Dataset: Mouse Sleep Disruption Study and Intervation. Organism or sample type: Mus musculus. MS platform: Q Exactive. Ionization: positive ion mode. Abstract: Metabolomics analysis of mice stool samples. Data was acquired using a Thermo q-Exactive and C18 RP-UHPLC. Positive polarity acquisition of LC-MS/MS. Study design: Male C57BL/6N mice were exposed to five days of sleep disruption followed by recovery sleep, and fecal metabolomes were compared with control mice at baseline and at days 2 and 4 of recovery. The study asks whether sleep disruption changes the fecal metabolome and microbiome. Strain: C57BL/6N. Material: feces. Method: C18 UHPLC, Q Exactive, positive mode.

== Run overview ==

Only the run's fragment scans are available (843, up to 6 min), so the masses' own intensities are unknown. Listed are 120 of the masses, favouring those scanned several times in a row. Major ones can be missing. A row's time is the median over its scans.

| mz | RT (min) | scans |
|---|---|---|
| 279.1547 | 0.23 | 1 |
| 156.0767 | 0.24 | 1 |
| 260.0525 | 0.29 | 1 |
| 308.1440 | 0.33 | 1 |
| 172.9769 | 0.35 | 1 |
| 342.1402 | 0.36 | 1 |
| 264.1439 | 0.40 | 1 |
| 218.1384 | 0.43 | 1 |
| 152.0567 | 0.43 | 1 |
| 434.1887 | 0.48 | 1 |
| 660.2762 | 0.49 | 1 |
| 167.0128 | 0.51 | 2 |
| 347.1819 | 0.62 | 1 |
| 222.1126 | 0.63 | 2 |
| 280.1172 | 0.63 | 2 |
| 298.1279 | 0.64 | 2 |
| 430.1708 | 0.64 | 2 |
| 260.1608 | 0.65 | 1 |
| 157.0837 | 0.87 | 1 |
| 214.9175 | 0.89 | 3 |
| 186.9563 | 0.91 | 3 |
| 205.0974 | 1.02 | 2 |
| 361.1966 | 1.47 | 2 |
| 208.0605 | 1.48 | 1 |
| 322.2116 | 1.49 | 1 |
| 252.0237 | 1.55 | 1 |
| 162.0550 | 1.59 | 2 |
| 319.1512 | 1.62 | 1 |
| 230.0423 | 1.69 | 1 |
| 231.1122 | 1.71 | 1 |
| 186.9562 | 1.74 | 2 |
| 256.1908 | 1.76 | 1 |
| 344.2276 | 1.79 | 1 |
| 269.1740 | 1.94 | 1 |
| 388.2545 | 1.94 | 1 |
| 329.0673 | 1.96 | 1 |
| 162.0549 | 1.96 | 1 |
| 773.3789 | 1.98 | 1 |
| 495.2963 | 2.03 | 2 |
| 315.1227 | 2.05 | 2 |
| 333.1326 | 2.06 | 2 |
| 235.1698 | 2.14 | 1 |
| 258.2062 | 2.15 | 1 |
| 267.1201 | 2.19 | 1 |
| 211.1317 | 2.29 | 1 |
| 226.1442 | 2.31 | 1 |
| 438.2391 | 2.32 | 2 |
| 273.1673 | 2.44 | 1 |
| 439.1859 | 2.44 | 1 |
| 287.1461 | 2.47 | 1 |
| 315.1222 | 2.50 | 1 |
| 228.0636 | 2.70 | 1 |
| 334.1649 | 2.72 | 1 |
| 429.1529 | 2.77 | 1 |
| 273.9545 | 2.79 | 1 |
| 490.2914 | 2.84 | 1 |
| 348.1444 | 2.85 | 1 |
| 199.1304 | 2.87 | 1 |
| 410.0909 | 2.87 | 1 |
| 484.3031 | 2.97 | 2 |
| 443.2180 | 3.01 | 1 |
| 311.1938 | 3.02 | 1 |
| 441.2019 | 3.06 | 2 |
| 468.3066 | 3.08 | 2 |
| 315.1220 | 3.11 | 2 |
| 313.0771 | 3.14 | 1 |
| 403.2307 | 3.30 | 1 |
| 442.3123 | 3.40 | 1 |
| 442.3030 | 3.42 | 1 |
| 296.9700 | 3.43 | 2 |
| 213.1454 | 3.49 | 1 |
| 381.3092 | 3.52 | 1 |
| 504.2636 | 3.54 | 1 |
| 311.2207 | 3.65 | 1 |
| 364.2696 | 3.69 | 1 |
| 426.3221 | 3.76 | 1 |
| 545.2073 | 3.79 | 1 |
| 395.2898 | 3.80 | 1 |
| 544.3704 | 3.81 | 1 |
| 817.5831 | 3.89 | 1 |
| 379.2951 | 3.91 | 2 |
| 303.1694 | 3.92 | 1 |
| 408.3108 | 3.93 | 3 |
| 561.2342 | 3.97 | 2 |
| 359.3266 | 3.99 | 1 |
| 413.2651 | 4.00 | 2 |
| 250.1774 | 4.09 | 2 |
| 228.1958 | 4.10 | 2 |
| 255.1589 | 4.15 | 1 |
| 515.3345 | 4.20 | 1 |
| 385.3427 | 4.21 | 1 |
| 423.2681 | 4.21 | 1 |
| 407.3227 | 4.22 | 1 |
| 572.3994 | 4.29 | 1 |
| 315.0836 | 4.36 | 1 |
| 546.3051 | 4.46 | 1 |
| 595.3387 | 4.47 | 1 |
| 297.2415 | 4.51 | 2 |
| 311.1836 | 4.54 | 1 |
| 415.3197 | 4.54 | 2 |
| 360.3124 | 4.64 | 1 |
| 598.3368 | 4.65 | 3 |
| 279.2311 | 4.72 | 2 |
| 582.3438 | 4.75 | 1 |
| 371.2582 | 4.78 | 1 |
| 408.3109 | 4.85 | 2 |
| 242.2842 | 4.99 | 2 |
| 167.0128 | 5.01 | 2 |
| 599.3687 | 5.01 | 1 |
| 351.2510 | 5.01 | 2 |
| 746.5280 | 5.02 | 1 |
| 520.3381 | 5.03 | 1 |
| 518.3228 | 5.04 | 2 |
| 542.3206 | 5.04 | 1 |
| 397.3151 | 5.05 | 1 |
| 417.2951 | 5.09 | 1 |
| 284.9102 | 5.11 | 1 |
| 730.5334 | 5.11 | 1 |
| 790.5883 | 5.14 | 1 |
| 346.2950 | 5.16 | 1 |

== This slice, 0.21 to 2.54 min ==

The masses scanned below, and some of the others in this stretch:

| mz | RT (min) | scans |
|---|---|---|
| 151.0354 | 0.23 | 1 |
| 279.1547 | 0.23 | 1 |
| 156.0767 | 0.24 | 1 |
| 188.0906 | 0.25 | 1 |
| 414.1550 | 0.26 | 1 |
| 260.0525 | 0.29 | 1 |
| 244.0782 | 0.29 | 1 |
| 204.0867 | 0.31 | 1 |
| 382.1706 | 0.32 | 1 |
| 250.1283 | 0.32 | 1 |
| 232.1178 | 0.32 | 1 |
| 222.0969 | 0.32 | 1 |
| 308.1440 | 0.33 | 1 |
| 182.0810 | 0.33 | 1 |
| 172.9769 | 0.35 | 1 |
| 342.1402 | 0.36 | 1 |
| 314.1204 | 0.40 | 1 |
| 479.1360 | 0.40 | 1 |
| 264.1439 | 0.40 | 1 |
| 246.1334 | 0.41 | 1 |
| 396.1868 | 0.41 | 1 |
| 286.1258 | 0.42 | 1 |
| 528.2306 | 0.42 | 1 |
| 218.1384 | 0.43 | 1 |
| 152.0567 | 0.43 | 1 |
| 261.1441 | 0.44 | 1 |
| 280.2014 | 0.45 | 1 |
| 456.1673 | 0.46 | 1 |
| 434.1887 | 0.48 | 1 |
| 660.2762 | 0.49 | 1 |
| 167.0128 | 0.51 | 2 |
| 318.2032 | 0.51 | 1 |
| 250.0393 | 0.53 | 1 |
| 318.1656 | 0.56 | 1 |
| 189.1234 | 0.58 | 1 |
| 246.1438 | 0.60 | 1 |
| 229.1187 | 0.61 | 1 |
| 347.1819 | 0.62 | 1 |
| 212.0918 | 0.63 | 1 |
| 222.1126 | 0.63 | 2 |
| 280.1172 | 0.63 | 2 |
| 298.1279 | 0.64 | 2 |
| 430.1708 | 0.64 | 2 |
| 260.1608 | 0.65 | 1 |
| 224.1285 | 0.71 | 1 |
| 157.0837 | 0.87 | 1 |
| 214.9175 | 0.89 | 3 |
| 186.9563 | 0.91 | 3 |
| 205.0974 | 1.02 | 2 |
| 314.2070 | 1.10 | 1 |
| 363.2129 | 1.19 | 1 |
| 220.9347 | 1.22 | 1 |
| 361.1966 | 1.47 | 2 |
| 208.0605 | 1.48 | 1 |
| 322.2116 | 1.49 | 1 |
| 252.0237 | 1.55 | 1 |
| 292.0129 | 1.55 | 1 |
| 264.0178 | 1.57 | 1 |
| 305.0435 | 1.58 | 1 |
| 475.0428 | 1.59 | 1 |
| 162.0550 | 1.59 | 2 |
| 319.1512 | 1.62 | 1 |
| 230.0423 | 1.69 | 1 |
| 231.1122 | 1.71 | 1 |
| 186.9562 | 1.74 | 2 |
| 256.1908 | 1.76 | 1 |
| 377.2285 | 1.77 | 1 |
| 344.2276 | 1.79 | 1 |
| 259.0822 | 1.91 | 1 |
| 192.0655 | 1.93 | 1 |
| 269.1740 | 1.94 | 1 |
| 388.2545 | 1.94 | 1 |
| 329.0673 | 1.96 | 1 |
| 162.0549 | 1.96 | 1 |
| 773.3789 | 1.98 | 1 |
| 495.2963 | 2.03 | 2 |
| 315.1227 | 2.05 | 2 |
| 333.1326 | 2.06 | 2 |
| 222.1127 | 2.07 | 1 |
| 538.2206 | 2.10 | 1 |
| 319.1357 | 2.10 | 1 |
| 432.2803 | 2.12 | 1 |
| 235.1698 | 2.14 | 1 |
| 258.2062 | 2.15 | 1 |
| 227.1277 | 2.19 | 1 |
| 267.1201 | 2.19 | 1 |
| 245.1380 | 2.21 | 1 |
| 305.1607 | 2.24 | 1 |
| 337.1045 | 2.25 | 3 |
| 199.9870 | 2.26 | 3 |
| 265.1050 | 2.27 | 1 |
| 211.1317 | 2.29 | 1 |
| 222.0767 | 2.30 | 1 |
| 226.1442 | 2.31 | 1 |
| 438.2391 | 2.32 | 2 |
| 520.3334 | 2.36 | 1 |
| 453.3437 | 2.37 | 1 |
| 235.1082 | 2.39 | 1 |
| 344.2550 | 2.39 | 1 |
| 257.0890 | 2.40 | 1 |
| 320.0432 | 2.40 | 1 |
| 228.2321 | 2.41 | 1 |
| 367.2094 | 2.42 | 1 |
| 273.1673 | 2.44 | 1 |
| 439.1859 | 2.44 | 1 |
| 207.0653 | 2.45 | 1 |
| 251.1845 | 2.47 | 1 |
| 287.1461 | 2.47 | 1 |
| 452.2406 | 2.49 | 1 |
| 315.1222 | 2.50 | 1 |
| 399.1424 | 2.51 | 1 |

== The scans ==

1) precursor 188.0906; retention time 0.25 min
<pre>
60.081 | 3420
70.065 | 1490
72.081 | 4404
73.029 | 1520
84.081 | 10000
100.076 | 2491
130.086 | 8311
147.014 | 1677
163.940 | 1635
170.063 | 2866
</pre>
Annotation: Ranked ion formulas (unconfirmed): C8H14NO4+ 0.49. Fragments with one fitting formula: 84.081 C5H10N+, 73.029 C3H5O2+, 72.081 C4H10N+, 70.065 C4H8N+, 60.081 C3H10N+. Commonly read as 84.081 (lysine or pipecolate immonium), though other structures fit.

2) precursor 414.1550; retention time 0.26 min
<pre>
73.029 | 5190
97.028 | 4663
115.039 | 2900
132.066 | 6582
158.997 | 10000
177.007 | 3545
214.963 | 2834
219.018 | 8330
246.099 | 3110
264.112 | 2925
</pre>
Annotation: Fragments with one fitting formula: 132.066 C5H10NO3+, 115.039 C5H7O3+, 73.029 C3H5O2+.

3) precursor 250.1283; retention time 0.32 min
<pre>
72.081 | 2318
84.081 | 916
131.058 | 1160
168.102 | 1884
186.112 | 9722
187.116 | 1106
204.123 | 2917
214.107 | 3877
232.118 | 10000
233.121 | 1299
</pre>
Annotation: C10H20NO6+; most likely C10H19NO6 as [M+H]+. No structure assigned. (p = 0.99). Likely class: Carboxylic acids and derivatives.
Structure candidates for C10H19NO6 [M+H]+, most likely first:
  14% CC(C)C(NCC1(O)OCC(O)C1O)C(=O)O (in silico)
  13% CC(C)C(NCC(=O)C(O)C(O)CO)C(=O)O
  4% O=C(O)CCCCNCC1(O)OCC(O)C1O
  69% none of these
Annotated peaks:
  232.118: C10H18NO5+ (H2O lost)
  214.107: C10H16NO4+ (2 H2O lost)
  204.123: C9H18NO4+ (CH2O2 lost)
  186.112: C9H16NO3+ (CH2O2 + H2O lost)
  168.102: C9H14NO2+
  84.081: C5H10N+
  72.081: C4H10N+

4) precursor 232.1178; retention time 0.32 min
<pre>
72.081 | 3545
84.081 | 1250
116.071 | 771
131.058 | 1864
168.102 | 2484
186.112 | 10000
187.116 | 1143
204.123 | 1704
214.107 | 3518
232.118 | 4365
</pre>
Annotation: Comes out with scan 3, and the two masses fit one molecule, C10H19NO6, as [M+H]+ there and [M+H-H2O]+ here. The ion is then C10H18NO5+.
Annotated peaks:
  232.118: C10H18NO5+ precursor
  214.107: C10H16NO4+ (H2O lost)
  204.123: C9H18NO4+ (CO lost)
  186.112: C9H16NO3+ (CH2O2 lost)
  168.102: C9H14NO2+ (CH2O2 + H2O lost)
  116.071: C5H10NO2+
  84.081: C5H10N+
  72.081: C4H10N+

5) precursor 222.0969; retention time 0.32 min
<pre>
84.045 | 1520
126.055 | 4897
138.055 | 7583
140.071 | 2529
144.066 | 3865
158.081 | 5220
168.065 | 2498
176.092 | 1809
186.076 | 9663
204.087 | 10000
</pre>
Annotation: C8H16NO6+; most likely C8H15NO6 as [M+H]+. No structure assigned. (p = 0.99). Likely class: Organooxygen compounds.
Structure candidates for C8H15NO6 [M+H]+, most likely first:
  11% N-Acetyl-D-Mannosamine, CC(=O)NC(C=O)C(O)C(O)C(O)CO
  10% N-acetylglucosamine, CC(=O)NC1C(O)OC(CO)C(O)C1O
  4% CN(C=O)C1C(O)OC(CO)C(O)C1O
  75% none of these
Annotated peaks:
  204.087: C8H14NO5+ (H2O lost)
  186.076: C8H12NO4+ (2 H2O lost)
  176.092: C7H14NO4+ (CH2O2 lost)
  168.065: C8H10NO3+ (3 H2O lost)
  158.081: C7H12NO3+ (CH2O2 + H2O lost)
  144.066: C6H10NO3+ (C2H6O3 lost)
  140.071: C7H10NO2+
  138.055: C7H8NO2+
  126.055: C6H8NO2+
  84.045: C4H6NO+

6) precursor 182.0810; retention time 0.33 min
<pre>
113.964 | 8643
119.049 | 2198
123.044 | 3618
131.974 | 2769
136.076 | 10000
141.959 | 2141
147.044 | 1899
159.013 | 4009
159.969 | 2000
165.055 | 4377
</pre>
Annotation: C9H11NO3, seen as [M+H]+; assigned to Tyrosine, NC(Cc1ccc(O)cc1)C(=O)O. (p = 0.93). Likely class: Carboxylic acids and derivatives.
Structure candidates for C9H11NO3 [M+H]+, most likely first:
  93% Tyrosine, NC(Cc1ccc(O)cc1)C(=O)O
  7% none of these
Annotated peaks:
  165.055: C9H9O3+ (NH3 lost)
  147.044: C9H7O2+ (H2O + NH3 lost)
  136.076: C8H10NO+ tyrosine immonium
  123.044: C7H7O2+ (C2H5NO lost)
  119.049: C8H7O+ (CH5NO2 lost)

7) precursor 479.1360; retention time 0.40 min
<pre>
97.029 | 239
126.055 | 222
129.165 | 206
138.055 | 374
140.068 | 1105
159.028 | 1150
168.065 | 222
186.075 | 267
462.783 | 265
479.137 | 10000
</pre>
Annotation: The ion is C17H28NaO14+. This ion alone may not settle the call.

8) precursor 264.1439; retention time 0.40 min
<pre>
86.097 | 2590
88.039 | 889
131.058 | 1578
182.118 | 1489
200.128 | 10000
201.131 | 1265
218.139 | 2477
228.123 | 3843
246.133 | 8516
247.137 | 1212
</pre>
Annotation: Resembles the [M+H]+ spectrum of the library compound (CC(C)CC(NC(C=O)C(O)C(O)C(O)CO)C(=O)O, m/z 294.1547); the precursor differs by -CH2O. (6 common, 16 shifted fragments) That gives C11H21NO6 ([M+H]+). The formula is firmer than the structure.
Annotated peaks:
  246.133: C11H20NO5+ (H2O lost)
  228.123: C11H18NO4+ (2 H2O lost)
  218.139: C10H20NO4+ (CH2O2 lost)
  200.128: C10H18NO3+ (CH2O2 + H2O lost)
  182.118: C10H16NO2+
  88.039: C3H6NO2+
  86.097: C5H12N+

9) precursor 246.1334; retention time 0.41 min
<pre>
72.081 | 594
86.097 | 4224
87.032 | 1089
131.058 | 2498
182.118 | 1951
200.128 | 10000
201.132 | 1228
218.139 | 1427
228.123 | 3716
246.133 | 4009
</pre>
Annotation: Appears at about the same time as scan 8, and the two masses fit one molecule, C11H21NO6, as [M+H]+ there and [M+H-H2O]+ here. So this ion is probably C11H20NO5+.
Annotated peaks:
  246.133: C11H20NO5+ precursor
  228.123: C11H18NO4+ (H2O lost)
  218.139: C10H20NO4+ (CO lost)
  200.128: C10H18NO3+ (CH2O2 lost)
  182.118: C10H16NO2+ (CH2O2 + H2O lost)
  86.097: C5H12N+
  72.081: C4H10N+

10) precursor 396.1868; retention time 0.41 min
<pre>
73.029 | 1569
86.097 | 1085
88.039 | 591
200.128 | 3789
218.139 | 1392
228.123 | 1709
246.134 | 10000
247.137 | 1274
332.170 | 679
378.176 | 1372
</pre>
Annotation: Tentative composition C16H30NO10+. (p = 0.81).
Annotated peaks:
  378.176: C16H28NO9+ (H2O lost)
  332.170: C15H26NO7+ (CH2O2 + H2O lost)
  246.134: C11H20NO5+
  228.123: C11H18NO4+
  218.139: C10H20NO4+
  200.128: C10H18NO3+
  88.039: C3H6NO2+
  86.097: C5H12N+
  73.029: C3H5O2+

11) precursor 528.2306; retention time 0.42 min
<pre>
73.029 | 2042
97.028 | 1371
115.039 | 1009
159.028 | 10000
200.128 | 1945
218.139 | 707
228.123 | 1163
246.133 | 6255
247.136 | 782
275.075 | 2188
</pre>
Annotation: The ion is C21H38NO14+. (p = 0.90).
Annotated peaks:
  275.075: C11H15O8+
  246.133: C11H20NO5+
  228.123: C11H18NO4+
  218.139: C10H20NO4+
  200.128: C10H18NO3+
  159.028: C6H7O5+
  115.039: C5H7O3+
  97.028: C5H5O2+
  73.029: C3H5O2+

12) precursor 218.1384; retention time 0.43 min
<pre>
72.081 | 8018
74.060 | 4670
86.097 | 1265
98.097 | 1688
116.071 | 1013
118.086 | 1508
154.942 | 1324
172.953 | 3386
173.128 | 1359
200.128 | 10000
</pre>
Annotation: The ion is C10H20NO4+. (p = 1.00). Likely class: Carboxylic acids and derivatives.
Annotated peaks:
  200.128: C10H18NO3+ (H2O lost)
  118.086: C5H12NO2+
  116.071: C5H10NO2+
  98.097: C6H12N+
  86.097: C5H12N+
  74.060: C3H8NO+
  72.081: C4H10N+

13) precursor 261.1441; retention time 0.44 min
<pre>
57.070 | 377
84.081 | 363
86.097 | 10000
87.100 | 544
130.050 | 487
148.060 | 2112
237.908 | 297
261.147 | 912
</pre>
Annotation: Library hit: Leu-Glu; C11H20N2O5; [M+H]+; CC(C)CC(N)C(=O)NC(CCC(=O)O)C(=O)O. Alternative with the same formula: Isoleucylglutamate (CCC(C)C(N)C(=O)NC(CCC(=O)O)C(=O)O).
Annotated peaks:
  261.147: C11H21N2O5+ precursor
  148.060: C5H10NO4+
  130.050: C5H8NO3+
  86.097: C5H12N+
  84.081: C5H10N+
  57.070: C4H9+

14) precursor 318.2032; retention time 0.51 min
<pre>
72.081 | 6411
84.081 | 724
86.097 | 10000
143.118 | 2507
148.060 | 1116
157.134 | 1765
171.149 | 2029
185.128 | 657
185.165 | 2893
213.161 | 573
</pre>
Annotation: C14H28N3O5+; most likely C14H27N3O5 as [M+H]+. No structure assigned. (p = 0.97). Likely class: Polypeptides.
Annotated peaks:
  213.161: C11H21N2O2+
  185.165: C10H21N2O+
  185.128: C9H17N2O2+
  171.149: C9H19N2O+
  157.134: C8H17N2O+
  148.060: C5H10NO4+
  143.118: C7H15N2O+
  86.097: C5H12N+
  84.081: C5H10N+
  72.081: C4H10N+

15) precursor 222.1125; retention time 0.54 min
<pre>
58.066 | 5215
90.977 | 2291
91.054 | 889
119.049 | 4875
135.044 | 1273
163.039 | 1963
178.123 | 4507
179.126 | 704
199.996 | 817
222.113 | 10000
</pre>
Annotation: The ion is C12H16NO3+. (p = 1.00).
Structure candidates for C12H16NO3 [M]+, most likely first:
  9% C[N+](C)(C)CC(=O)c1ccc(C(=O)O)cc1 (in silico)
  7% C[N+](C)(C)C(C(=O)O)C(=O)c1ccccc1 (in silico)
  84% none of these
Annotated peaks:
  222.113: C12H16NO3+ precursor
  178.123: C11H16NO+ (CO2 lost)
  163.039: C9H7O3+ (C3H9N lost)
  135.044: C8H7O2+ (C4H9NO lost)
  119.049: C8H7O+
  91.054: C7H7+
  58.066: C3H8N+

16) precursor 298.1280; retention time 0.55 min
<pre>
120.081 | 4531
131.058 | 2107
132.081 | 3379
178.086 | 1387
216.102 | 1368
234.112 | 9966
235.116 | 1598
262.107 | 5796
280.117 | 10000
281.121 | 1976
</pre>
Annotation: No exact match. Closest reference: a known compound, O=CC(NC(Cc1ccccc1)C(=O)O)C(O)C(O)C(O)CO ([M+H]+ 328.1391), shifted by -30.0106 (-CH2O). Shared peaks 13, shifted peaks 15. Formula C14H19NO6, [M+H]+. Treat the relationship as a lead only.
Annotated peaks:
  280.117: C14H18NO5+ (H2O lost)
  262.107: C14H16NO4+ (2 H2O lost)
  234.112: C13H16NO3+ (CH2O2 + H2O lost)
  216.102: C13H14NO2+
  178.086: C10H12NO2+
  132.081: C9H10N+
  120.081: C8H10N+

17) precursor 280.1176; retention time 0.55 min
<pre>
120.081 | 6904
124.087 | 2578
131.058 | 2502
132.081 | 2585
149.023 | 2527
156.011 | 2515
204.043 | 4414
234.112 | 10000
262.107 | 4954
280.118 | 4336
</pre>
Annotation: Appears at about the same time as scan 16, and the two masses fit one molecule, C14H19NO6, as [M+H]+ there and [M+H-H2O]+ here. That would make the ion C14H18NO5+.
Annotated peaks:
  280.118: C14H18NO5+ precursor
  262.107: C14H16NO4+ (H2O lost)
  234.112: C13H16NO3+ (CH2O2 lost)
  149.023: C8H5O3+
  132.081: C9H10N+
  120.081: C8H10N+

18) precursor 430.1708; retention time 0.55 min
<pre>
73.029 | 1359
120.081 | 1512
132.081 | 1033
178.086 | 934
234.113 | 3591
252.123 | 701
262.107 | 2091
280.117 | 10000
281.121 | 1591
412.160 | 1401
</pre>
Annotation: The ion is C19H28NO10+. (p = 0.98).
Annotated peaks:
  412.160: C19H26NO9+ (H2O lost)
  280.117: C14H18NO5+
  262.107: C14H16NO4+
  252.123: C13H18NO4+
  234.113: C13H16NO3+
  178.086: C10H12NO2+
  132.081: C9H10N+
  120.081: C8H10N+
  73.029: C3H5O2+

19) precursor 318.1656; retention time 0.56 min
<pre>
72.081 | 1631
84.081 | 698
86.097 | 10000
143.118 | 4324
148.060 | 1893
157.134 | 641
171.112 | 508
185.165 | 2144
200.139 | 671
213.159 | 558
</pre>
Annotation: C13H24N3O6+; most likely C13H23N3O6 as [M+H]+. No structure assigned. (p = 0.97). Likely class: Polypeptides.
Annotated peaks:
  213.159: C11H21N2O2+
  200.139: C9H18N3O2+
  185.165: C10H21N2O+
  171.112: C8H15N2O2+
  157.134: C8H17N2O+
  148.060: C5H10NO4+
  143.118: C7H15N2O+
  86.097: C5H12N+
  84.081: C5H10N+
  72.081: C4H10N+

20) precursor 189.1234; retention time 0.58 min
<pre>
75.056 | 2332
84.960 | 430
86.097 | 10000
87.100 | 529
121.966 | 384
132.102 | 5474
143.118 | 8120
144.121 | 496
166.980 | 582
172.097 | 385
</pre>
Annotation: C8H17N2O3+; most likely C8H16N2O3 as [M+H]+. No structure assigned. (p = 0.97). Likely class: Carboxylic acids and derivatives.
Structure candidates for C8H16N2O3 [M+H]+, most likely first:
  14% Gly-Ile, CCC(C)C(NC(=O)CN)C(=O)O
  7% Gly-Leu, CC(C)CC(NC(=O)CN)C(=O)O
  79% none of these
Annotated peaks:
  143.118: C7H15N2O+ (CH2O2 lost)
  132.102: C6H14NO2+ (C2H3NO lost)
  86.097: C5H12N+
  75.056: C2H7N2O+

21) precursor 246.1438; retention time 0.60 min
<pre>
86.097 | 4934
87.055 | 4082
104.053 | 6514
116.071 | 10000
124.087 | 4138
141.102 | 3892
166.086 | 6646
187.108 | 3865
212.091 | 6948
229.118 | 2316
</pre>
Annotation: C10H20N3O4+; most likely C10H19N3O4 as [M+H]+. No structure assigned. (p = 0.99).
Structure candidates for C10H19N3O4 [M+H]+, most likely first:
  7% Asparaginyl-Isoleucine, CCC(C)C(NC(=O)C(N)CC(N)=O)C(=O)O
  5% Asn-Leu, CC(C)CC(NC(=O)C(N)CC(N)=O)C(=O)O
  88% none of these
Annotated peaks:
  229.118: C10H17N2O4+ (NH3 lost)
  187.108: C8H15N2O3+ (C2H5NO lost)
  166.086: C9H12NO2+
  141.102: C7H13N2O+
  124.087: C6H10N3+
  116.071: C5H10NO2+
  87.055: C3H7N2O+
  86.097: C5H12N+

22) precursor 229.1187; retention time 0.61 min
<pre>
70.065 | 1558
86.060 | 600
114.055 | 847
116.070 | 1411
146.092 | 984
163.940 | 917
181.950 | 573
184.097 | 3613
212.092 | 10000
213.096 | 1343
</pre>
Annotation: Comes out with scan 21, and together they fit one molecule, C10H19N3O4, as [M+H]+ there and [M+H-NH3]+ here. The ion is then C10H17N2O4+.
Structure candidates for C10H16N2O4 [M+H]+, most likely first:
  22% NC(=O)CCCC(=O)N1CCCC1C(=O)O (in silico)
  4% CC(CC(N)=O)C(=O)N1CCCC1C(=O)O
  74% none of these
Annotated peaks:
  212.092: C10H14NO4+ (NH3 lost)
  184.097: C9H14NO3+ (CH3NO lost)
  116.070: C5H10NO2+
  114.055: C5H8NO2+
  86.060: C4H8NO+
  70.065: C4H8N+

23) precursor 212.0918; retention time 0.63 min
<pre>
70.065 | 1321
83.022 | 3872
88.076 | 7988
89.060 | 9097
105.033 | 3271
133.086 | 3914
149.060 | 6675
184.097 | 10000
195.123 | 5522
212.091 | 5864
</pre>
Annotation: The ion is C10H14NO4+. (p = 0.95).
Structure candidates for C10H10O4 [M+NH4]+, most likely first:
  7% 2-(3-hydroxy-2,3-dihydro-1-benzofuran-5-yl)acetic acid, O=C(O)Cc1ccc2c(c1)C(O)CO2
  3% 1-(1,3-benzodioxol-5-yl)-2-hydroxypropan-1-one, CC(O)C(=O)c1ccc2c(c1)OCO2
  90% none of these
Annotated peaks:
  212.091: C10H14NO4+ precursor
  184.097: C9H14NO3+ (CO lost)
  149.060: C9H9O2+ (CH5NO2 lost)
  105.033: C7H5O+
  89.060: C4H9O2+
  88.076: C4H10NO+
  70.065: C4H8N+

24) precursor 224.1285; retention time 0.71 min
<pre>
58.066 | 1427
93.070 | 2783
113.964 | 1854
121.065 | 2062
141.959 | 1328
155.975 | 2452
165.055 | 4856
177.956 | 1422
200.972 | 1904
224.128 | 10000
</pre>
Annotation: The ion is C12H18NO3+. (p = 1.00).
Annotated peaks:
  224.128: C12H18NO3+ precursor
  165.055: C9H9O3+ (C3H9N lost)
  121.065: C8H9O+
  93.070: C7H9+
  58.066: C3H8N+

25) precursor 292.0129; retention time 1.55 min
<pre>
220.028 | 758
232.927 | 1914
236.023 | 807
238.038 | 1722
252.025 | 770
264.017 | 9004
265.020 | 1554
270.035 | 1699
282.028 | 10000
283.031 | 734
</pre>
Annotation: Reads as metal adduct ion. (p = 0.54)

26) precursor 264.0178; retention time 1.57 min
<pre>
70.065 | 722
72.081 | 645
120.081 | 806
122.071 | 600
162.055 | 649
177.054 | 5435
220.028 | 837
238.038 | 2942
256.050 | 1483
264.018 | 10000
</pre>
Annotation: Losses from the precursor: CO2 to 220.028. Fragments with one fitting formula: 70.065 C4H8N+.

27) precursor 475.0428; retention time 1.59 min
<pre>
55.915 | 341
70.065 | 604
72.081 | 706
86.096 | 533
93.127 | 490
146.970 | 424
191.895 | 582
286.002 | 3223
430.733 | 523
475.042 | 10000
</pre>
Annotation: Fragments with one fitting formula: 86.096 C5H12N+, 72.081 C4H10N+, 70.065 C4H8N+. Commonly read as 86.096 (leucine or isoleucine immonium), 70.065 (proline immonium), though other structures fit.

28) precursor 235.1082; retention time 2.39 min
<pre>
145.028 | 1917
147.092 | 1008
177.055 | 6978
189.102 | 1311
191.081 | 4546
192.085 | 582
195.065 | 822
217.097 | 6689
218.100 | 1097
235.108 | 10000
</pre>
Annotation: Tentatively 4-(2-hydroxyethyl)-6,7-dimethyl-1H-quinoxaline-2,3-dione, Cc1cc2[nH]c(=O)c(=O)n(CCO)c2cc1C (C12H14N2O3, [M+H]+). (p = 0.60).
Structure candidates for C12H14N2O3 [M+H]+, most likely first:
  60% 4-(2-hydroxyethyl)-6,7-dimethyl-1H-quinoxaline-2,3-dione, Cc1cc2[nH]c(=O)c(=O)n(CCO)c2cc1C
  6% 6-methyl-4-morpholin-4-yl-1H-furo[3,4-c]pyridin-3-one, Cc1cc2c(c(N3CCOCC3)n1)C(=O)OC2
  34% none of these
Annotated peaks:
  235.108: C12H15N2O3+ precursor
  217.097: C12H13N2O2+ (H2O lost)
  191.081: C10H11N2O2+ (C2H4O lost)
  189.102: C11H13N2O+ (CH2O2 lost)
  177.055: C10H9O3+ (C2H6N2 lost)
  147.092: C9H11N2+ (C3H4O3 lost)
  145.028: C9H5O2+ (C3H10N2O lost)

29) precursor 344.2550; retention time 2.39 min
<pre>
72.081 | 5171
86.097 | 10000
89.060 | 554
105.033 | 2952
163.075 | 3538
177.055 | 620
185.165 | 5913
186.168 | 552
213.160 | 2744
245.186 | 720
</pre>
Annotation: C17H34N3O4+; most likely C17H33N3O4 as [M+H]+. No structure assigned. (p = 0.96). Likely class: Polypeptides.
Structure candidates for C17H33N3O4 [M+H]+, most likely first:
  6% Val-Ile-Ile, CCC(C)C(NC(=O)C(NC(=O)C(N)C(C)C)C(C)CC)C(=O)O
  4% Val-Ile-Leu, CCC(C)C(NC(=O)C(N)C(C)C)C(=O)NC(CC(C)C)C(=O)O
  3% Val-Leu-Ile, CCC(C)C(NC(=O)C(CC(C)C)NC(=O)C(N)C(C)C)C(=O)O
  87% none of these
Annotated peaks:
  245.186: C12H25N2O3+ (C5H9NO lost)
  213.160: C11H21N2O2+
  185.165: C10H21N2O+
  177.055: C10H9O3+
  163.075: C10H11O2+
  105.033: C7H5O+
  86.097: C5H12N+
  72.081: C4H10N+

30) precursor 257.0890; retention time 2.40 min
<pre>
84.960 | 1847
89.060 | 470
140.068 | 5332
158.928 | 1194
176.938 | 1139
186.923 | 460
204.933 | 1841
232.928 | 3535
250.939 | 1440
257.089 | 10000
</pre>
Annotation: Appears at about the same time as scan 28, and together they fit one molecule, C12H14N2O3, as [M+H]+ there and [M+Na]+ here. That would make the ion C12H14N2NaO3+.

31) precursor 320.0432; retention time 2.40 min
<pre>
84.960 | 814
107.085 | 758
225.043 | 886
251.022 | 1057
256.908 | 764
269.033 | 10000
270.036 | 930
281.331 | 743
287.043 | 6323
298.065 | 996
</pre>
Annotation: Fragments with one fitting formula: 107.085 C8H11+.

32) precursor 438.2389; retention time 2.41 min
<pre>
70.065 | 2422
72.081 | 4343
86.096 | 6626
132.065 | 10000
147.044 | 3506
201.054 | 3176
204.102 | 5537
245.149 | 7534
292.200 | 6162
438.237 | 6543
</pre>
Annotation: C25H32N3O4+; most likely C25H31N3O4 as [M+H]+. No structure assigned. A better scan would help confirm this. (p = 0.86).
Structure candidates for C25H31N3O4 [M+H]+, most likely first:
  23% Dicoumaroyl Spermidine, O=C(C=Cc1ccc(O)cc1)NCCCCNCCCNC(=O)C=Cc1ccc(O)cc1
  16% O=C1CC(c2ccc(O)cc2)NCCCN(C(=O)C=Cc2ccc(O)cc2)CCCCN1
  61% none of these
Annotated peaks:
  438.237: C25H32N3O4+ precursor
  292.200: C16H26N3O2+
  245.149: C11H21N2O4+
  204.102: C12H14NO2+
  201.054: C12H9O3+
  147.044: C9H7O2+
  132.065: C5H10NO3+
  86.096: C5H12N+
  72.081: C4H10N+
  70.065: C4H8N+

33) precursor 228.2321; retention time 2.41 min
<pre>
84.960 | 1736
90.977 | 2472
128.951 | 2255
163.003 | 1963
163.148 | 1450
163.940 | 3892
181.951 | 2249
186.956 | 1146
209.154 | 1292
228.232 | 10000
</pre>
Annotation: Tentative composition C14H30NO+. The call may need more than this one scan. Some main peaks are unassigned, so the spectrum may be mixed.

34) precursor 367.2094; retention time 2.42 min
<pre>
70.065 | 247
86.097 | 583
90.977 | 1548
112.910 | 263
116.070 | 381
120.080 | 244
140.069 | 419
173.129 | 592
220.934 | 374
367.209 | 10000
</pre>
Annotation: Fragments with one fitting formula: 120.080 C8H10N+, 116.070 C5H10NO2+, 86.097 C5H12N+, 70.065 C4H8N+. Commonly read as 120.080 (phenylalanine immonium), 86.097 (leucine or isoleucine immonium), 70.065 (proline immonium), though other structures fit.

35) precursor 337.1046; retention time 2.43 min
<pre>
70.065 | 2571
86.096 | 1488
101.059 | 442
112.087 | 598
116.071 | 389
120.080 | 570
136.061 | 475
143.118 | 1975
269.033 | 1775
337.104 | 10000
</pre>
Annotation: Fragments with one fitting formula: 143.118 C7H15N2O+, 120.080 C8H10N+, 116.071 C5H10NO2+, 112.087 C5H10N3+, 86.096 C5H12N+, 70.065 C4H8N+. Commonly read as 120.080 (phenylalanine immonium), 86.096 (leucine or isoleucine immonium), 70.065 (proline immonium), though other structures fit.

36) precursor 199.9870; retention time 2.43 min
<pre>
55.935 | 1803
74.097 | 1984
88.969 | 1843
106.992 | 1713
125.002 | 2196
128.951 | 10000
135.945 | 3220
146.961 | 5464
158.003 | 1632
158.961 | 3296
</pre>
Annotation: Reads as inorganic or metal-containing ion. (p = 0.80)

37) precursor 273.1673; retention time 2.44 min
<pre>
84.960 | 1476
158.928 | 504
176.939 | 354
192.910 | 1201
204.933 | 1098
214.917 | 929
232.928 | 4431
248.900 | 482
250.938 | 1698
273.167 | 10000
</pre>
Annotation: Reads as inorganic or metal-containing ion. (p = 0.80)

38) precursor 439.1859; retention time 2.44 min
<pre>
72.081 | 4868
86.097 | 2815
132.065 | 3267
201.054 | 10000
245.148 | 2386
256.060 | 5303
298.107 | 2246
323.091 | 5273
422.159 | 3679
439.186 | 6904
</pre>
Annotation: C24H27N2O6+; most likely C24H26N2O6 as [M+H]+. No structure assigned. (p = 0.83).
Annotated peaks:
  439.186: C24H27N2O6+ precursor
  422.159: C24H24NO6+ (NH3 lost)
  323.091: C19H15O5+
  298.107: C17H16NO4+
  256.060: C14H10NO4+
  201.054: C12H9O3+
  132.065: C5H10NO3+
  86.097: C5H12N+
  72.081: C4H10N+

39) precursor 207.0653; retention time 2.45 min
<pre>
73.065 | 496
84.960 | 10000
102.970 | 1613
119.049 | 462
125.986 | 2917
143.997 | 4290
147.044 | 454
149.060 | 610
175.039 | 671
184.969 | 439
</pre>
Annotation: Probably not a sample metabolite as such: calcium adduct ion, CaC5H15N2O4+. (p = 0.91)

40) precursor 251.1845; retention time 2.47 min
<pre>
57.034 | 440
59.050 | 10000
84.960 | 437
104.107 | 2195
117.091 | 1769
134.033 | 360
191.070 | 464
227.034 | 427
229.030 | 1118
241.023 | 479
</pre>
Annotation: C12H27O5+; most likely C12H26O5 as [M+H]+. No structure assigned. (p = 0.92). Likely class: Organooxygen compounds. A better scan would help confirm this.
Structure candidates for C12H26O5 [M+H]+, most likely first:
  47% Tetrapropylene glycol, CC(O)COC(C)COC(C)COC(C)CO
  5% CC(O)COC(C)COCC(C)OCC(C)O
  5% 1-[2-[2-(2-hydroxypropoxy)propoxy]propoxy]propan-2-ol, CC(O)COCC(C)OCC(C)OCC(C)O
  4% CC(O)COCC(C)OC(C)COCC(C)O
  39% none of these
Annotated peaks:
  117.091: C6H13O2+
  59.050: C3H7O+
  57.034: C3H5O+

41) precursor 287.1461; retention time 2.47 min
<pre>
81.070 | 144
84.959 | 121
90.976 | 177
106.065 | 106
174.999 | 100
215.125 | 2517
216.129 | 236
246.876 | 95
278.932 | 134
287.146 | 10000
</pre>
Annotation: C12H24NaO6+; most likely C12H24O6 as [M+Na]+. No structure assigned. (p = 0.73).
Structure candidates for C12H24O6 [M+Na]+, most likely first:
  41% 3-[2-[2-(2-propoxyethoxy)ethoxy]ethoxy]propanoic acid, CCCOCCOCCOCCOCCC(=O)O
  4% CC(O)COC(C)COC(C)COC(C)C(=O)O (in silico)
  55% none of these
Annotated peaks:
  287.146: C12H24NaO6+ precursor
  215.125: C9H20NaO4+ (C3H4O2 lost)
  81.070: C6H9+

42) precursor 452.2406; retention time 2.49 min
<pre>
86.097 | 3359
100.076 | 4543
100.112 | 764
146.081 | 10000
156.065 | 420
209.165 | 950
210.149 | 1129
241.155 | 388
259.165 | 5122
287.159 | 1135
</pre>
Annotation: C22H34N3O7+; most likely C22H33N3O7 as [M+H]+. No structure assigned. (p = 0.89).
Annotated peaks:
  287.159: C13H23N2O5+
  259.165: C12H23N2O4+
  210.149: C12H20NO2+
  209.165: C12H21N2O+
  156.065: C7H10NO3+
  146.081: C6H12NO3+
  100.112: C6H14N+
  100.076: C5H10NO+
  86.097: C5H12N+

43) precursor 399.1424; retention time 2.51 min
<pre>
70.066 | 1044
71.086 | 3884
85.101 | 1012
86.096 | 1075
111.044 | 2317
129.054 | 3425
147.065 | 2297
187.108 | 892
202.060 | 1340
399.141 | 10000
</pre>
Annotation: Fragments with one fitting formula: 86.096 C5H12N+, 85.101 C6H13+, 71.086 C5H11+, 70.066 C4H8N+. Commonly read as 86.096 (leucine or isoleucine immonium), 70.066 (proline immonium), though other structures fit.

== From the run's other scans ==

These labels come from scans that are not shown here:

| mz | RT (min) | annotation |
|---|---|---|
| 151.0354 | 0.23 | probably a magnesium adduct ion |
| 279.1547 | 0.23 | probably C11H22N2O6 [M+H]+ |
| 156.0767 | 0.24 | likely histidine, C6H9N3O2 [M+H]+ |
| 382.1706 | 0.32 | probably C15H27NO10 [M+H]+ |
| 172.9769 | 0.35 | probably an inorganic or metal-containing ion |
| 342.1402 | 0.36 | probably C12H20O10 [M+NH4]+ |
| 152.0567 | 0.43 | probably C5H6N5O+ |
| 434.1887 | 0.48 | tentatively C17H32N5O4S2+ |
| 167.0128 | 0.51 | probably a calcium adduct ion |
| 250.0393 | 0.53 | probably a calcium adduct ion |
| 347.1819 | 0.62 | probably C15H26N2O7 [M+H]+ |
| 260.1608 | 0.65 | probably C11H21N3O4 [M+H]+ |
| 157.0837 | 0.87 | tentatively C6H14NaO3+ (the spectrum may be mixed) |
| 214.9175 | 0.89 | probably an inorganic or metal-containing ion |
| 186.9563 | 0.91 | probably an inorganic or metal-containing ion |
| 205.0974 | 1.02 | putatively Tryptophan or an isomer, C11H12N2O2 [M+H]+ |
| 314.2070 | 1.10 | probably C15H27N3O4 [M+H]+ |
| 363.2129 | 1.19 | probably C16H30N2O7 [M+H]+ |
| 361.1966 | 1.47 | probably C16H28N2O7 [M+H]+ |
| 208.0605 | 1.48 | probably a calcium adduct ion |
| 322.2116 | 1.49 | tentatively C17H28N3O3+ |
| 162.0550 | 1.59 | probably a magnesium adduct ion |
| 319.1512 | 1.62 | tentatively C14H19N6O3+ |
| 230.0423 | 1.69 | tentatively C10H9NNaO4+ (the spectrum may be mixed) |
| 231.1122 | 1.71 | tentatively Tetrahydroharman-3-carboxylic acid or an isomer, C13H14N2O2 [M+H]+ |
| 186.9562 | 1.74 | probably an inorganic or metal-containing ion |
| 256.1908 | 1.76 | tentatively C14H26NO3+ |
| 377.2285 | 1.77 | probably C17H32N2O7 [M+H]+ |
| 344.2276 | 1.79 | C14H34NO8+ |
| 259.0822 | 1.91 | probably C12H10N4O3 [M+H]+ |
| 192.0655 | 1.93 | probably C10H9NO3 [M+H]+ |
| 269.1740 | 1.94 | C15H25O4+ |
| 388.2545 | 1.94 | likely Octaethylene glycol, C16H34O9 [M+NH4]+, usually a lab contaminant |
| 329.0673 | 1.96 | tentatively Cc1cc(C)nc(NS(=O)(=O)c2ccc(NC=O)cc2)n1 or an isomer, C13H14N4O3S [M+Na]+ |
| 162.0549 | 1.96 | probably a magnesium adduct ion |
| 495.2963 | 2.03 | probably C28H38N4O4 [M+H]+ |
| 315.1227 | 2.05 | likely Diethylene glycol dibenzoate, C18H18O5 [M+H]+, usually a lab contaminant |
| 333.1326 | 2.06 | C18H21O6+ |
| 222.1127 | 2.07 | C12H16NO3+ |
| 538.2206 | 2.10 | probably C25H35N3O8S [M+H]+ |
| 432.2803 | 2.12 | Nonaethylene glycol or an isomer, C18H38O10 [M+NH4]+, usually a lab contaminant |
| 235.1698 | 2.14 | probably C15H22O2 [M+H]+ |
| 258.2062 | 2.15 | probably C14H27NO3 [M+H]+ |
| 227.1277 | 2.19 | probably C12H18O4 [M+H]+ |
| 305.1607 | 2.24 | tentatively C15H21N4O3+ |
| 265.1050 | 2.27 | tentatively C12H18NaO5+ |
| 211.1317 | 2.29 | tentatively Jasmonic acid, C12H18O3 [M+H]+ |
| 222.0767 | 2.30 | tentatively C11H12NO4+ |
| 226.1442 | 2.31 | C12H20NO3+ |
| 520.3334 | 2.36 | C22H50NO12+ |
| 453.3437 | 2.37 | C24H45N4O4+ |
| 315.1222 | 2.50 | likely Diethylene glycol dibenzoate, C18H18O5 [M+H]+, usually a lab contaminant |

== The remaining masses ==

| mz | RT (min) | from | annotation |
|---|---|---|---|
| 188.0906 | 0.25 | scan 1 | no label |
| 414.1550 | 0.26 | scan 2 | no label |
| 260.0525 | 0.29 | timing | probably [M+K]+ of the molecule that gives 222.0969 (C8H15NO6) |
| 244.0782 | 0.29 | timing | probably [M+Na]+ of the molecule that gives 222.0969 (C8H15NO6) |
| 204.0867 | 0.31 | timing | probably [M+H-H2O]+ of the molecule that gives 222.0969 (C8H15NO6) |
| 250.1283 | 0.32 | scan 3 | probably C10H19NO6 [M+H]+ |
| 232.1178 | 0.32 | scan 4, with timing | probably [M+H-H2O]+ of the molecule that gives 250.1283 (C10H19NO6) |
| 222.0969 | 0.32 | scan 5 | probably C8H15NO6 [M+H]+ |
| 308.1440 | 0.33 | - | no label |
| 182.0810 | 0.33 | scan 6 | Tyrosine, C9H11NO3 [M+H]+ |
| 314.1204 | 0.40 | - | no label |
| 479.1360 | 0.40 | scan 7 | probably C17H28NaO14+ |
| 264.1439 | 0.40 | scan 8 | probably C11H21NO6 [M+H]+ |
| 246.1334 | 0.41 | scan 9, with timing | probably [M+H-H2O]+ of the molecule that gives 264.1439 (C11H21NO6) |
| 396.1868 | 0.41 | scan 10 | tentatively C16H30NO10+ |
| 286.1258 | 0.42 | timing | probably [M+Na]+ of the molecule that gives 264.1439 (C11H21NO6) |
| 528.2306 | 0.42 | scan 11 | C21H38NO14+ |
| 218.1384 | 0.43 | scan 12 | C10H20NO4+ |
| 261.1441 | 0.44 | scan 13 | putatively Leu-Glu or an isomer, C11H20N2O5 [M+H]+ |
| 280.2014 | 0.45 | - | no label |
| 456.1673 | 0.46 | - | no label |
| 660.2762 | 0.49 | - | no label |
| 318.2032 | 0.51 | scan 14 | probably C14H27N3O5 [M+H]+ |
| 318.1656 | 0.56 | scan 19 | probably C13H23N3O6 [M+H]+ |
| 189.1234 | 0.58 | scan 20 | probably C8H16N2O3 [M+H]+ |
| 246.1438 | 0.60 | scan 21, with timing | probably [M+NH4]+ of the molecule that gives 229.1187 (C10H16N2O4) |
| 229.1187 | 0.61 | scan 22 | probably C10H16N2O4 [M+H]+ |
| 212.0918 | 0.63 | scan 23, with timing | probably [M+H-NH3]+ of the molecule that gives 229.1187 (C10H16N2O4) |
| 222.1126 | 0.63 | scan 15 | C12H16NO3+ |
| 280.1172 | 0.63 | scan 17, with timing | probably [M+H-H2O]+ of the molecule that gives 298.1279 (C14H19NO6) |
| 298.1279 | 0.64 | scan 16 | probably C14H19NO6 [M+H]+ |
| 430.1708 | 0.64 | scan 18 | C19H28NO10+ |
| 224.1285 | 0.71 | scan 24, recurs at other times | C12H18NO3+ (perhaps background, or a peak's tail) |
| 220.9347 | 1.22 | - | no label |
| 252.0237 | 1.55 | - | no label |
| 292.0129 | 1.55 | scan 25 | probably a metal adduct ion |
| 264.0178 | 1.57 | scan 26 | no label |
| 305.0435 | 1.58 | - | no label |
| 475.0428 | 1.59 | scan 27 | no label |
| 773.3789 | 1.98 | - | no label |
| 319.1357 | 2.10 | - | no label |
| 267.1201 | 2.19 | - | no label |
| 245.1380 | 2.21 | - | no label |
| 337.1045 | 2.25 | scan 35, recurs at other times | no label (perhaps background, or a peak's tail) |
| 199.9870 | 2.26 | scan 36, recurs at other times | probably an inorganic or metal-containing ion (perhaps background, or a peak's tail) |
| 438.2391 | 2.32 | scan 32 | probably C25H31N3O4 [M+H]+ |
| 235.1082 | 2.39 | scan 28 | tentatively 4-(2-hydroxyethyl)-6,7-dimethyl-1H-quinoxaline-2,3-dione, C12H14N2O3 [M+H]+ |
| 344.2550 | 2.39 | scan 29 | probably C17H33N3O4 [M+H]+ |
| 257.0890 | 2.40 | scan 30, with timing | probably [M+Na]+ of the molecule that gives 235.1082 (C12H14N2O3) |
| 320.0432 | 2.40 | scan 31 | no label |
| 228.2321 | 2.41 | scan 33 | tentatively C14H30NO+ (the spectrum may be mixed) |
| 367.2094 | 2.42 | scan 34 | no label |
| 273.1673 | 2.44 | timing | probably [M+Na]+ of the molecule that gives 251.1845 (C12H26O5) |
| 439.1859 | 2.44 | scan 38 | probably C24H26N2O6 [M+H]+ |
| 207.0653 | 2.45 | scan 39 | probably a calcium adduct ion |
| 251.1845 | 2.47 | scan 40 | probably C12H26O5 [M+H]+ |
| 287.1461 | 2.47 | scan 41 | probably C12H24O6 [M+Na]+ |
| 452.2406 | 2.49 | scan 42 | probably C22H33N3O7 [M+H]+ |
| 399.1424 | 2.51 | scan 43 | no label |

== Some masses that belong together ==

- At 0.32 min, 2 masses probably come from one molecule, C10H19NO6: 250.1283 [M+H]+ and 232.1178 [M+H-H2O]+.
- At 0.32 min, 4 masses probably come from one molecule, C8H15NO6: 222.0969 [M+H]+, 244.0782 [M+Na]+, 260.0525 [M+K]+ and 204.0867 [M+H-H2O]+.
- At 0.40 min, 3 masses probably come from one molecule, C11H21NO6: 264.1439 [M+H]+, 286.1258 [M+Na]+ and 246.1334 [M+H-H2O]+.
- At 0.61 min, 3 masses probably come from one molecule, C10H16N2O4: 229.1187 [M+H]+, 246.1438 [M+NH4]+ and 212.0918 [M+H-NH3]+.
- At 0.64 min, 2 masses probably come from one molecule, C14H19NO6: 298.1279 [M+H]+ and 280.1172 [M+H-H2O]+.
- At 2.39 min, 2 masses probably come from one molecule, tentatively 4-(2-hydroxyethyl)-6,7-dimethyl-1H-quinoxaline-2,3-dione (C12H14N2O3): 235.1082 [M+H]+ and 257.0890 [M+Na]+.
- At 2.47 min, 2 masses probably come from one molecule, C12H26O5: 251.1845 [M+H]+ and 273.1673 [M+Na]+.